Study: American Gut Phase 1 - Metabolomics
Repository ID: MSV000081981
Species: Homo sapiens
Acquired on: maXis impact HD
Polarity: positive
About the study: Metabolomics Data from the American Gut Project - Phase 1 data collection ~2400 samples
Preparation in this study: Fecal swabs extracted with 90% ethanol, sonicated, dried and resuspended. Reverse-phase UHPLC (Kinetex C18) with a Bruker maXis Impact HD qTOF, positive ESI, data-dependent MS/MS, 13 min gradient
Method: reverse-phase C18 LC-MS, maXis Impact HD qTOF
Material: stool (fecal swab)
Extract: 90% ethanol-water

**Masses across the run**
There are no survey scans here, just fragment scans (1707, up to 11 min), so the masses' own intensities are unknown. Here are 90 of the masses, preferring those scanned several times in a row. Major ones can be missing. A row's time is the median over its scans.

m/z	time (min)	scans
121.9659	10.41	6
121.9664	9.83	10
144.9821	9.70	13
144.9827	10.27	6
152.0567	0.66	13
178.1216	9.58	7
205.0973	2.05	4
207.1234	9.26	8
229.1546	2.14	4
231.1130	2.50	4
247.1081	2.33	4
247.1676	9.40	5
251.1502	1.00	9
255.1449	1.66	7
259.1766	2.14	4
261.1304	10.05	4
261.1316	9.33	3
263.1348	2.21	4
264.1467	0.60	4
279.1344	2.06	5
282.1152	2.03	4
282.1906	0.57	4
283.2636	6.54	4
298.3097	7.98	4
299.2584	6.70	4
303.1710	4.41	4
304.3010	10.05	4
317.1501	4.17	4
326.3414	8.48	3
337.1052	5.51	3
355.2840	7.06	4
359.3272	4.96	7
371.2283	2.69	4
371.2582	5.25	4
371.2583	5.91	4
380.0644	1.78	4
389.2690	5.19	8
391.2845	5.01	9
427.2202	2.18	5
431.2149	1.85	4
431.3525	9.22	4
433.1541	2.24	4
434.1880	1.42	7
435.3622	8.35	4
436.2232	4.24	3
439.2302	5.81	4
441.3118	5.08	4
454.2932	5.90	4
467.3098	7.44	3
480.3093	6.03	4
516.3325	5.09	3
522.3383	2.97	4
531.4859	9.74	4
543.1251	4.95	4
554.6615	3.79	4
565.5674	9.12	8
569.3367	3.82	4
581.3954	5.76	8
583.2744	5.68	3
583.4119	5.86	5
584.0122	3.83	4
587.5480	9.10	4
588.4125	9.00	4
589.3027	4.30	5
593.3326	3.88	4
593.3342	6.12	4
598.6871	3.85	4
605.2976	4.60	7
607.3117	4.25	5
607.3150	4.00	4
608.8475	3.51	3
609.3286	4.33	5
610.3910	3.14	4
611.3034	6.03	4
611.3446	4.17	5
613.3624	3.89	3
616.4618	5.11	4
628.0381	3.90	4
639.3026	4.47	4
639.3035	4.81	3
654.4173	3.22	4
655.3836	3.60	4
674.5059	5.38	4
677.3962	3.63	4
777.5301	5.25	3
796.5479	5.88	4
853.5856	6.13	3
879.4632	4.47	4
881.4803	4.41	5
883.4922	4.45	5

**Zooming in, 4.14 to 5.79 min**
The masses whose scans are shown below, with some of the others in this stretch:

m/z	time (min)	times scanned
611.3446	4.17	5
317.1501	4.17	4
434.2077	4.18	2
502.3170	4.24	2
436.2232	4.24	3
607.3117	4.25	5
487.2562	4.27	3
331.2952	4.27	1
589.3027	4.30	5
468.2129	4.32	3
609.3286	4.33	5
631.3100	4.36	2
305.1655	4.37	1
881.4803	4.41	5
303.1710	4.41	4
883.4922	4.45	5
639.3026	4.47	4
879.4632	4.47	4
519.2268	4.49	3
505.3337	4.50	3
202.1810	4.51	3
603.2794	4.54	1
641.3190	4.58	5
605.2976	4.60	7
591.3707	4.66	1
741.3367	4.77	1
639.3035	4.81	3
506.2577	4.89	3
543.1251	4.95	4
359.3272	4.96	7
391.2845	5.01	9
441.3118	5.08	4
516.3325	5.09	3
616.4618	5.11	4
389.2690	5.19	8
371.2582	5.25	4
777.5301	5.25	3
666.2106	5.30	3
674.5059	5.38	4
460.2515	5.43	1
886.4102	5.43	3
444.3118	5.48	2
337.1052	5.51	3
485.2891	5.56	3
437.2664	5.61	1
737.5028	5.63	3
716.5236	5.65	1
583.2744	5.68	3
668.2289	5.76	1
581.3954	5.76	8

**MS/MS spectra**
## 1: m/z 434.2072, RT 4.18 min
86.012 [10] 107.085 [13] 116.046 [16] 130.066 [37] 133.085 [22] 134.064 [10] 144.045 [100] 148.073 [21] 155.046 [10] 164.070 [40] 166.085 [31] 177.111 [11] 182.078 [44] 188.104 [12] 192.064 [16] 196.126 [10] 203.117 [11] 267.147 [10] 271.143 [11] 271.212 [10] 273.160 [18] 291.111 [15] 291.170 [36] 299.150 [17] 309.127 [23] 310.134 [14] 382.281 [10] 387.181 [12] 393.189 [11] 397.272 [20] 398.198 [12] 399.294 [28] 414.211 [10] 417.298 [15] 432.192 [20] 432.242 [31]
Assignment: Tentative composition C25H28N3O4+. This scan alone may not settle the call. (p = 0.73).
Assigned peaks:
  m/z 107.085 C8H11+
  m/z 116.046 C3H6N3O2+
  m/z 144.045 C9H6NO+
  m/z 164.070 C9H10NO2+
  m/z 203.117 C12H15N2O+
  m/z 267.147 C14H21NO4+•
  m/z 271.143 C16H19N2O2+ (loss of C9H9NO2)
  m/z 273.160 C16H21N2O2+ (loss of C9H7NO2)
  m/z 291.170 C16H23N2O3+ (loss of C9H5NO)
  m/z 309.127 C23H17O+
  m/z 310.134 C23H18O+•

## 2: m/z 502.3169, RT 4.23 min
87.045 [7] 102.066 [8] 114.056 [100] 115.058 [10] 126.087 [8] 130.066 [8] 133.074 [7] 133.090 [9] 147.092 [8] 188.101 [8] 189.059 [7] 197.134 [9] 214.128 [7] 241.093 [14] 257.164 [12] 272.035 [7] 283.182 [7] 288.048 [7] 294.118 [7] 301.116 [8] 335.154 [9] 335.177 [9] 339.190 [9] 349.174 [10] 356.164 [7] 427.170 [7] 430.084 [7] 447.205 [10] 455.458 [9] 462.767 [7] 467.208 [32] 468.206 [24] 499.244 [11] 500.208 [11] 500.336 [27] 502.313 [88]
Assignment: Low-mass fragments fit 102.066 C3H8N3O+, 87.045 C4H7O2+. Formula: undetermined. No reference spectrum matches.

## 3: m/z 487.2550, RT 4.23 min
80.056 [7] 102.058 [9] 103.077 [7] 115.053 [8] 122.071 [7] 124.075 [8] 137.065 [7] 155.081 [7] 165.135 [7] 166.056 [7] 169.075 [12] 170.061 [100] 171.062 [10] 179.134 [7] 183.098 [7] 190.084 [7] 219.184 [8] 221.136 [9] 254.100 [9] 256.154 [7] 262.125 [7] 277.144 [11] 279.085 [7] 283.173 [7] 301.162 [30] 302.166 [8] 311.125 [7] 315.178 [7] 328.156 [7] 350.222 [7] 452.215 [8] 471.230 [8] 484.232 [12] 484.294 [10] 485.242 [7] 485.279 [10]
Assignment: Low-mass fragments fit 122.071 C6H8N3+. Formula: undetermined. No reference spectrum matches.

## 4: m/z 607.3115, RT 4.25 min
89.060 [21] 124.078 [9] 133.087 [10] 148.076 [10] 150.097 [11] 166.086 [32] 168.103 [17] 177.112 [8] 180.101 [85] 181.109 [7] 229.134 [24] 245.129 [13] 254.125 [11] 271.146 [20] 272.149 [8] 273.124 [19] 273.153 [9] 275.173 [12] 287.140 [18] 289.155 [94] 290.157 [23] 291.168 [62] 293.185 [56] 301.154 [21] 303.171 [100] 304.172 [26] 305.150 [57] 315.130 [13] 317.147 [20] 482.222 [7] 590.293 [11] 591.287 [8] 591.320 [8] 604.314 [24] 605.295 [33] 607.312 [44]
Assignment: Ion C33H43N4O7+, likely [M+H]+ of C33H42N4O7; structure open. (p = 0.90). Likely class: Tetrapyrroles and derivatives.
Assigned peaks:
  m/z 148.076 C9H10NO+
  m/z 166.086 C9H12NO2+
  m/z 180.101 C10H14NO2+
  m/z 181.109 C8H13N4O+
  m/z 229.134 C14H17N2O+
  m/z 245.129 C14H17N2O2+
  m/z 254.125 C12H18N2O4+•
  m/z 287.140 C16H19N2O3+
  m/z 289.155 C16H21N2O3+
  m/z 293.185 C16H25N2O3+
  m/z 301.154 C17H21N2O3+
  m/z 303.171 C17H23N2O3+
  m/z 305.150 C16H21N2O4+
  m/z 315.130 C12H19N4O6+
  m/z 317.147 C14H23NO7+•
  m/z 607.312 precursor

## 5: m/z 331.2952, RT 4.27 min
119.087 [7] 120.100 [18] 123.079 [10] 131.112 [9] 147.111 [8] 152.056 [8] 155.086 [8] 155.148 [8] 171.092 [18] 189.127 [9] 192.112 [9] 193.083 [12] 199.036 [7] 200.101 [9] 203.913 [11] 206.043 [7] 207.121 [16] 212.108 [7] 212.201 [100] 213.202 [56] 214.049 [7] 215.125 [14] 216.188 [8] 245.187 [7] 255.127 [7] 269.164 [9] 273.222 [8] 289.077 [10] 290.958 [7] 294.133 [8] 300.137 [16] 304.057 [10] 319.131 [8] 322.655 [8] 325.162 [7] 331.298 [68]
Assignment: Formula: undetermined. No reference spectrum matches.

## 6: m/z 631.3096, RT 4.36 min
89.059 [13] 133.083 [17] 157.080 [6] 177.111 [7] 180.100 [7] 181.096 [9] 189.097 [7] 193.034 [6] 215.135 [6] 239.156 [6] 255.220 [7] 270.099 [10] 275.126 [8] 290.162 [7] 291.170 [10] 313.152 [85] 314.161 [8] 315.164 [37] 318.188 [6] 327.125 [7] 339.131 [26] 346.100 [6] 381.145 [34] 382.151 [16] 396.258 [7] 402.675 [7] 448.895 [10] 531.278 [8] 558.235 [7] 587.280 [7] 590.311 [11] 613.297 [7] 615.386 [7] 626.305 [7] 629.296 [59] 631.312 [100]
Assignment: Ion C33H44N4NaO7+, likely [M+Na]+ of C33H44N4O7; structure open. Another ion of the same compound would help confirm this. (p = 0.78).
Assigned peaks:
  m/z 180.100 C8H15NNaO2+
  m/z 181.096 C9H13N2O2+
  m/z 290.162 C17H21N3Na+
  m/z 291.170 C16H23N2O3+
  m/z 313.152 C16H22N2NaO3+
  m/z 314.161 C15H24NO6+
  m/z 315.164 C11H24N4NaO5+
  m/z 327.125 C20H15N4O+
  m/z 346.100 C14H17N3NaO6+
  m/z 531.278 C25H40N4NaO7+ (loss of C8H4)
  m/z 590.311 C33H42N4O6+•
  m/z 631.312 precursor

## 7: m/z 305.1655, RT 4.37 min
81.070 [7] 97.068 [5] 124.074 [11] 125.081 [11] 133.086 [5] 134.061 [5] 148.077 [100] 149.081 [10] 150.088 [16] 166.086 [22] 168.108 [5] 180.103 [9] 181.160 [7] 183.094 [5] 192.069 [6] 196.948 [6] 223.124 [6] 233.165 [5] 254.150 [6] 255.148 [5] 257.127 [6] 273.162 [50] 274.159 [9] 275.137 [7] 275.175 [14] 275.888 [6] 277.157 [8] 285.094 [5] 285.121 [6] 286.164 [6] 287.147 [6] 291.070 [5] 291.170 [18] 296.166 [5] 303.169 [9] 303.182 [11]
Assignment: Low-mass fragments fit 81.070 C6H9+. Formula: undetermined. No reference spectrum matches.

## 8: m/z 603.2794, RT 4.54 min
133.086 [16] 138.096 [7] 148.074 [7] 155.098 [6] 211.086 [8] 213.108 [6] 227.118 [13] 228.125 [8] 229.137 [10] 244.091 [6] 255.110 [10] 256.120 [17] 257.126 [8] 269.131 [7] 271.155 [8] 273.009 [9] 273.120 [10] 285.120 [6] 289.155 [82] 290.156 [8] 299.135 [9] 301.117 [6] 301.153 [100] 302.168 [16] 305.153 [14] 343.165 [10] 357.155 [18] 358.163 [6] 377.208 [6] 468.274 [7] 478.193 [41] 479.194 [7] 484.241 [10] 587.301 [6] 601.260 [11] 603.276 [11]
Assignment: Tentative composition C33H39N4O7+. This scan alone may not settle the call. (p = 0.75).
Assigned peaks:
  m/z 211.086 C13H11N2O+
  m/z 213.108 C6H17N2O6+
  m/z 227.118 C14H15N2O+
  m/z 256.120 C15H16N2O2+•
  m/z 271.155 C15H19N4O+
  m/z 273.120 C12H19NO6+•
  m/z 285.120 C11H17N4O5+
  m/z 289.155 C16H21N2O3+
  m/z 299.135 C12H19N4O5+
  m/z 305.153 C21H21O2+
  m/z 343.165 C19H23N2O4+
  m/z 357.155 C18H21N4O4+
  m/z 603.276 precursor

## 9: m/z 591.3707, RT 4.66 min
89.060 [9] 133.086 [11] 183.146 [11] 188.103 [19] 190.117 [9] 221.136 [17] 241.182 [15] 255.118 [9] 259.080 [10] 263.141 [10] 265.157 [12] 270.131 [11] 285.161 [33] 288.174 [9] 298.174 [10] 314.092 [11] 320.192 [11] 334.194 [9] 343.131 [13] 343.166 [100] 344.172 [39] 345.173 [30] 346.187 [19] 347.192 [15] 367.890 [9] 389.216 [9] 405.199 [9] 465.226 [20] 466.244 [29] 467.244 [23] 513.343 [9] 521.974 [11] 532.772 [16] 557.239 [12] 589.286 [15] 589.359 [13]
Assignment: Low-mass fragments fit 133.086 C6H13O3+, 89.060 C4H9O2+. Formula: undetermined. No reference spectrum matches.

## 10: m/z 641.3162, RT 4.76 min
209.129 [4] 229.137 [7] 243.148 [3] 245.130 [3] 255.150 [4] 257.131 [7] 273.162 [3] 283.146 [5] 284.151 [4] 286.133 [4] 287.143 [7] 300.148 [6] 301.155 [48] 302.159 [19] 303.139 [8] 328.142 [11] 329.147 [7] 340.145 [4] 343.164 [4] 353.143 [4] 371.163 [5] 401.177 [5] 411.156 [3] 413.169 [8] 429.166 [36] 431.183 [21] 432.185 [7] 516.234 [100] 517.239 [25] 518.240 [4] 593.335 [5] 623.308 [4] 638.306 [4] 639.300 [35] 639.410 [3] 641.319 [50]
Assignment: Tentative formulas, best first: C31H46N4NaO9+ 0.08. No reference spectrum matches.

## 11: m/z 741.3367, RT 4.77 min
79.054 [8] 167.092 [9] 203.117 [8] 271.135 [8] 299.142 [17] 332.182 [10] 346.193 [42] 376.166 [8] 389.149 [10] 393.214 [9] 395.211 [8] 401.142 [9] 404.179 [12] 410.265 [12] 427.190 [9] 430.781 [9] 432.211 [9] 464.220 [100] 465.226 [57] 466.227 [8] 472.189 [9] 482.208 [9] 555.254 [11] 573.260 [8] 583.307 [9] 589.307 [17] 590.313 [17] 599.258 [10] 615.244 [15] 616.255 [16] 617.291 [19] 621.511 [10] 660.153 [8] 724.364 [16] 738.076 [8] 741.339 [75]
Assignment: Low-mass fragments fit 167.092 C7H11N4O+, 79.054 C6H7+. Formula: undetermined. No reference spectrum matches.

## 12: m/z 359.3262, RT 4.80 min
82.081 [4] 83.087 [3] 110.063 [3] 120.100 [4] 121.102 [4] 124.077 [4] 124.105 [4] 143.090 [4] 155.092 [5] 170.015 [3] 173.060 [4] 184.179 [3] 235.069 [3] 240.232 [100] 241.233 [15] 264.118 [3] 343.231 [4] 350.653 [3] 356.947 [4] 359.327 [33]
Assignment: Tentative composition C20H43N2O3+. This scan alone may not settle the call. (p = 0.53).
Ranked candidates for C20H43N2O3 [M]+:
  CCCCCCCCCCCC(=O)NCCC[N+](C)(C)CC(O)CO 32%
  other 68%
Assigned peaks:
  m/z 121.102 C9H13+
  m/z 240.232 C15H30NO+ (loss of C5H13NO2)
  m/z 359.327 precursor

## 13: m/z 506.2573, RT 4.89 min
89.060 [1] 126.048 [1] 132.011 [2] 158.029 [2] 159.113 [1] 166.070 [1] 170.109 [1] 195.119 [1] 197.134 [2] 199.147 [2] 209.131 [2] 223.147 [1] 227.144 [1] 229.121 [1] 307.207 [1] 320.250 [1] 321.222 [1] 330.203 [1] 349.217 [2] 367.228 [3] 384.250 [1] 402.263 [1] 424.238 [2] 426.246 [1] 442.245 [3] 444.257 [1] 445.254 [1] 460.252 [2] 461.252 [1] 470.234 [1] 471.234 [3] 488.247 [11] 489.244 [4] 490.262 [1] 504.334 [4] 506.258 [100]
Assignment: Losses from the precursor: H2O to 488.247, CH2O2 to 460.252. Low-mass fragments fit 159.113 C7H15N2O2+. Formula: undetermined. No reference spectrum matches.

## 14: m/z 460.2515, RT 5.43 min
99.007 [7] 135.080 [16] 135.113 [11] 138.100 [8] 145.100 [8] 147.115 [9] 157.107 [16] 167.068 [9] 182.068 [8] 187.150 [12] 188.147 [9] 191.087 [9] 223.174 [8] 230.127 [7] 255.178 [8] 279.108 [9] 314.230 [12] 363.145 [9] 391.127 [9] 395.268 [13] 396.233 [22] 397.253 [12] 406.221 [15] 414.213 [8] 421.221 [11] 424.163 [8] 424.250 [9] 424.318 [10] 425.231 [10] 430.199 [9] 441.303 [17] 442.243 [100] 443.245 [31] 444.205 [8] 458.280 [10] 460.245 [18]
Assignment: Low-mass fragments fit 135.113 C5H15N2O2+, 135.080 C9H11O+. Formula: undetermined. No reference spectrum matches.

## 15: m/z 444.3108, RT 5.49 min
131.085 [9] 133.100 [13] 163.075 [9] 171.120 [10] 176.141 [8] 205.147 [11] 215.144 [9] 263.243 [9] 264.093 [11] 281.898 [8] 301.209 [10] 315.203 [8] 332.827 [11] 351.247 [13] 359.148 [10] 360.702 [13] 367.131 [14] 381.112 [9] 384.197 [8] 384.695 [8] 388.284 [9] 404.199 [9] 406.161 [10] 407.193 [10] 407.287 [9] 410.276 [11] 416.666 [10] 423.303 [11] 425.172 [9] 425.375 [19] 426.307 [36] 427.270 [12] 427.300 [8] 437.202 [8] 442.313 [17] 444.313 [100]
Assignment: Tentative composition C27H42NO4+. This scan alone may not settle the call. Some main peaks are unassigned, so the spectrum may be mixed.

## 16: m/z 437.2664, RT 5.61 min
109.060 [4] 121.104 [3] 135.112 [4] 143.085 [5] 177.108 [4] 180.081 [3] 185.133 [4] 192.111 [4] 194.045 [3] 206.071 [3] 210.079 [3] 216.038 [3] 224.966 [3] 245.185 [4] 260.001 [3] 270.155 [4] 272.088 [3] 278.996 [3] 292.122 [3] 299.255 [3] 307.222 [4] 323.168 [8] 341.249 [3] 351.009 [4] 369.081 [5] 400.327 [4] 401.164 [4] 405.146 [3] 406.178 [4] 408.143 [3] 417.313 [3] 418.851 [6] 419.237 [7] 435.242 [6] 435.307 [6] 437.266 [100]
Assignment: Ion formula C26H38NaO4+; adduct and structure open. Another ion of the same compound would help confirm this.

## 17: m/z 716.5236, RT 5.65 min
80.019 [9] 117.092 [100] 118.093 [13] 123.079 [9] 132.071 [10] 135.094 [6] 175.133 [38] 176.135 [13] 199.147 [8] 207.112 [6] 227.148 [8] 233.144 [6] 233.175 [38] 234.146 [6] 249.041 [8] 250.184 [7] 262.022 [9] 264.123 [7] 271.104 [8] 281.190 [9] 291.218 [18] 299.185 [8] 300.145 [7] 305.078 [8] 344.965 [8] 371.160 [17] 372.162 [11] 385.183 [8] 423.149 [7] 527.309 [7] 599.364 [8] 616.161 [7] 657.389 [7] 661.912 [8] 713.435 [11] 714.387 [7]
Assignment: [M+H]+ of C36H74O13; best candidate, uncertain: PPG (12), CC(O)COC(C)COC(C)COC(C)COC(C)COC(C)COC(C)COC(C)COC(C)COC(C)COC(C)COC(C)CO. (p = 0.58) Likely class: Organooxygen compounds. The selected precursor is its M+1 isotope peak.

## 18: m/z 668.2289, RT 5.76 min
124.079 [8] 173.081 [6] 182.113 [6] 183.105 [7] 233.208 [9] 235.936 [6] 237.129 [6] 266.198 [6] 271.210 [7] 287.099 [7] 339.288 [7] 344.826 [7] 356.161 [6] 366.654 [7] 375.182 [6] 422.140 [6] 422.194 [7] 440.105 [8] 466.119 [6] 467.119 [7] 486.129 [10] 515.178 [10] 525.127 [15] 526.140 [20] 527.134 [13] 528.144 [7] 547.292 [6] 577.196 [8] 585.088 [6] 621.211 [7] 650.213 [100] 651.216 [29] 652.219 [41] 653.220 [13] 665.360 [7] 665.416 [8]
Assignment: Low-mass fragments fit 173.081 C8H13O4+. Formula: undetermined. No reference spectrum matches.

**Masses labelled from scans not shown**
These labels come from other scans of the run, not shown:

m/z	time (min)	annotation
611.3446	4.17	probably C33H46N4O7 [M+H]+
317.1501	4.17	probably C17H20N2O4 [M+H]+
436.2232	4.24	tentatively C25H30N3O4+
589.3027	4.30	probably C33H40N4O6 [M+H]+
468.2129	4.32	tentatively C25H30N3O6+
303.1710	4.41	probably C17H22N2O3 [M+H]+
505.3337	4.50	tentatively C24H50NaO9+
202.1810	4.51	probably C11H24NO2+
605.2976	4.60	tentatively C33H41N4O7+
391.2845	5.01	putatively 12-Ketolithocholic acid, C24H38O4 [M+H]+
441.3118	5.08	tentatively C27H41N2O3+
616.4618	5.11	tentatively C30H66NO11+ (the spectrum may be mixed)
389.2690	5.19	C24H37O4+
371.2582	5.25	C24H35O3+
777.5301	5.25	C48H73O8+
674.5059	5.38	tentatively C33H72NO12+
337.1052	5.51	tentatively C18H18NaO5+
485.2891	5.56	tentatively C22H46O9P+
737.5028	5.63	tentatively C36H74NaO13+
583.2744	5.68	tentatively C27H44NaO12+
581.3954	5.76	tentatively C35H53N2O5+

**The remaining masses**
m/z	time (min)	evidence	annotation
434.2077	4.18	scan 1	tentatively C25H28N3O4+
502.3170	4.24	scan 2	unknown
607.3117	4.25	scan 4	probably C33H42N4O7 [M+H]+
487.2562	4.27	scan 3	unknown
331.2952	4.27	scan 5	unknown
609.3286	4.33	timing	probably [M+H]+ of the molecule that gives 631.3100 (C33H44N4O7)
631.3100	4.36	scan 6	probably C33H44N4O7 [M+Na]+
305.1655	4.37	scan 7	unknown
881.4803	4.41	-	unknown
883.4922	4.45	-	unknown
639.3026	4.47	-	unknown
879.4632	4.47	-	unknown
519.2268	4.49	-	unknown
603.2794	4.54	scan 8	tentatively C33H39N4O7+
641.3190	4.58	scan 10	unknown
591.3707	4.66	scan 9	unknown
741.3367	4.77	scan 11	unknown
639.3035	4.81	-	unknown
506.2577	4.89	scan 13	unknown
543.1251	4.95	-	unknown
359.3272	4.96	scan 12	tentatively C20H43N2O3+
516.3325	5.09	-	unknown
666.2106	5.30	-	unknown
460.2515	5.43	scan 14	unknown
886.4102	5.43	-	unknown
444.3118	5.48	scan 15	tentatively C27H42NO4+ (the spectrum may be mixed)
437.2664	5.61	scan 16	probably C26H38NaO4+
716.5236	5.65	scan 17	perhaps an isotope peak of C36H75O13+
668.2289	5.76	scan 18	unknown

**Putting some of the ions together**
- At 4.36 min, 2 masses probably come from one molecule, C33H44N4O7: 631.3100 [M+Na]+ and 609.3286 [M+H]+.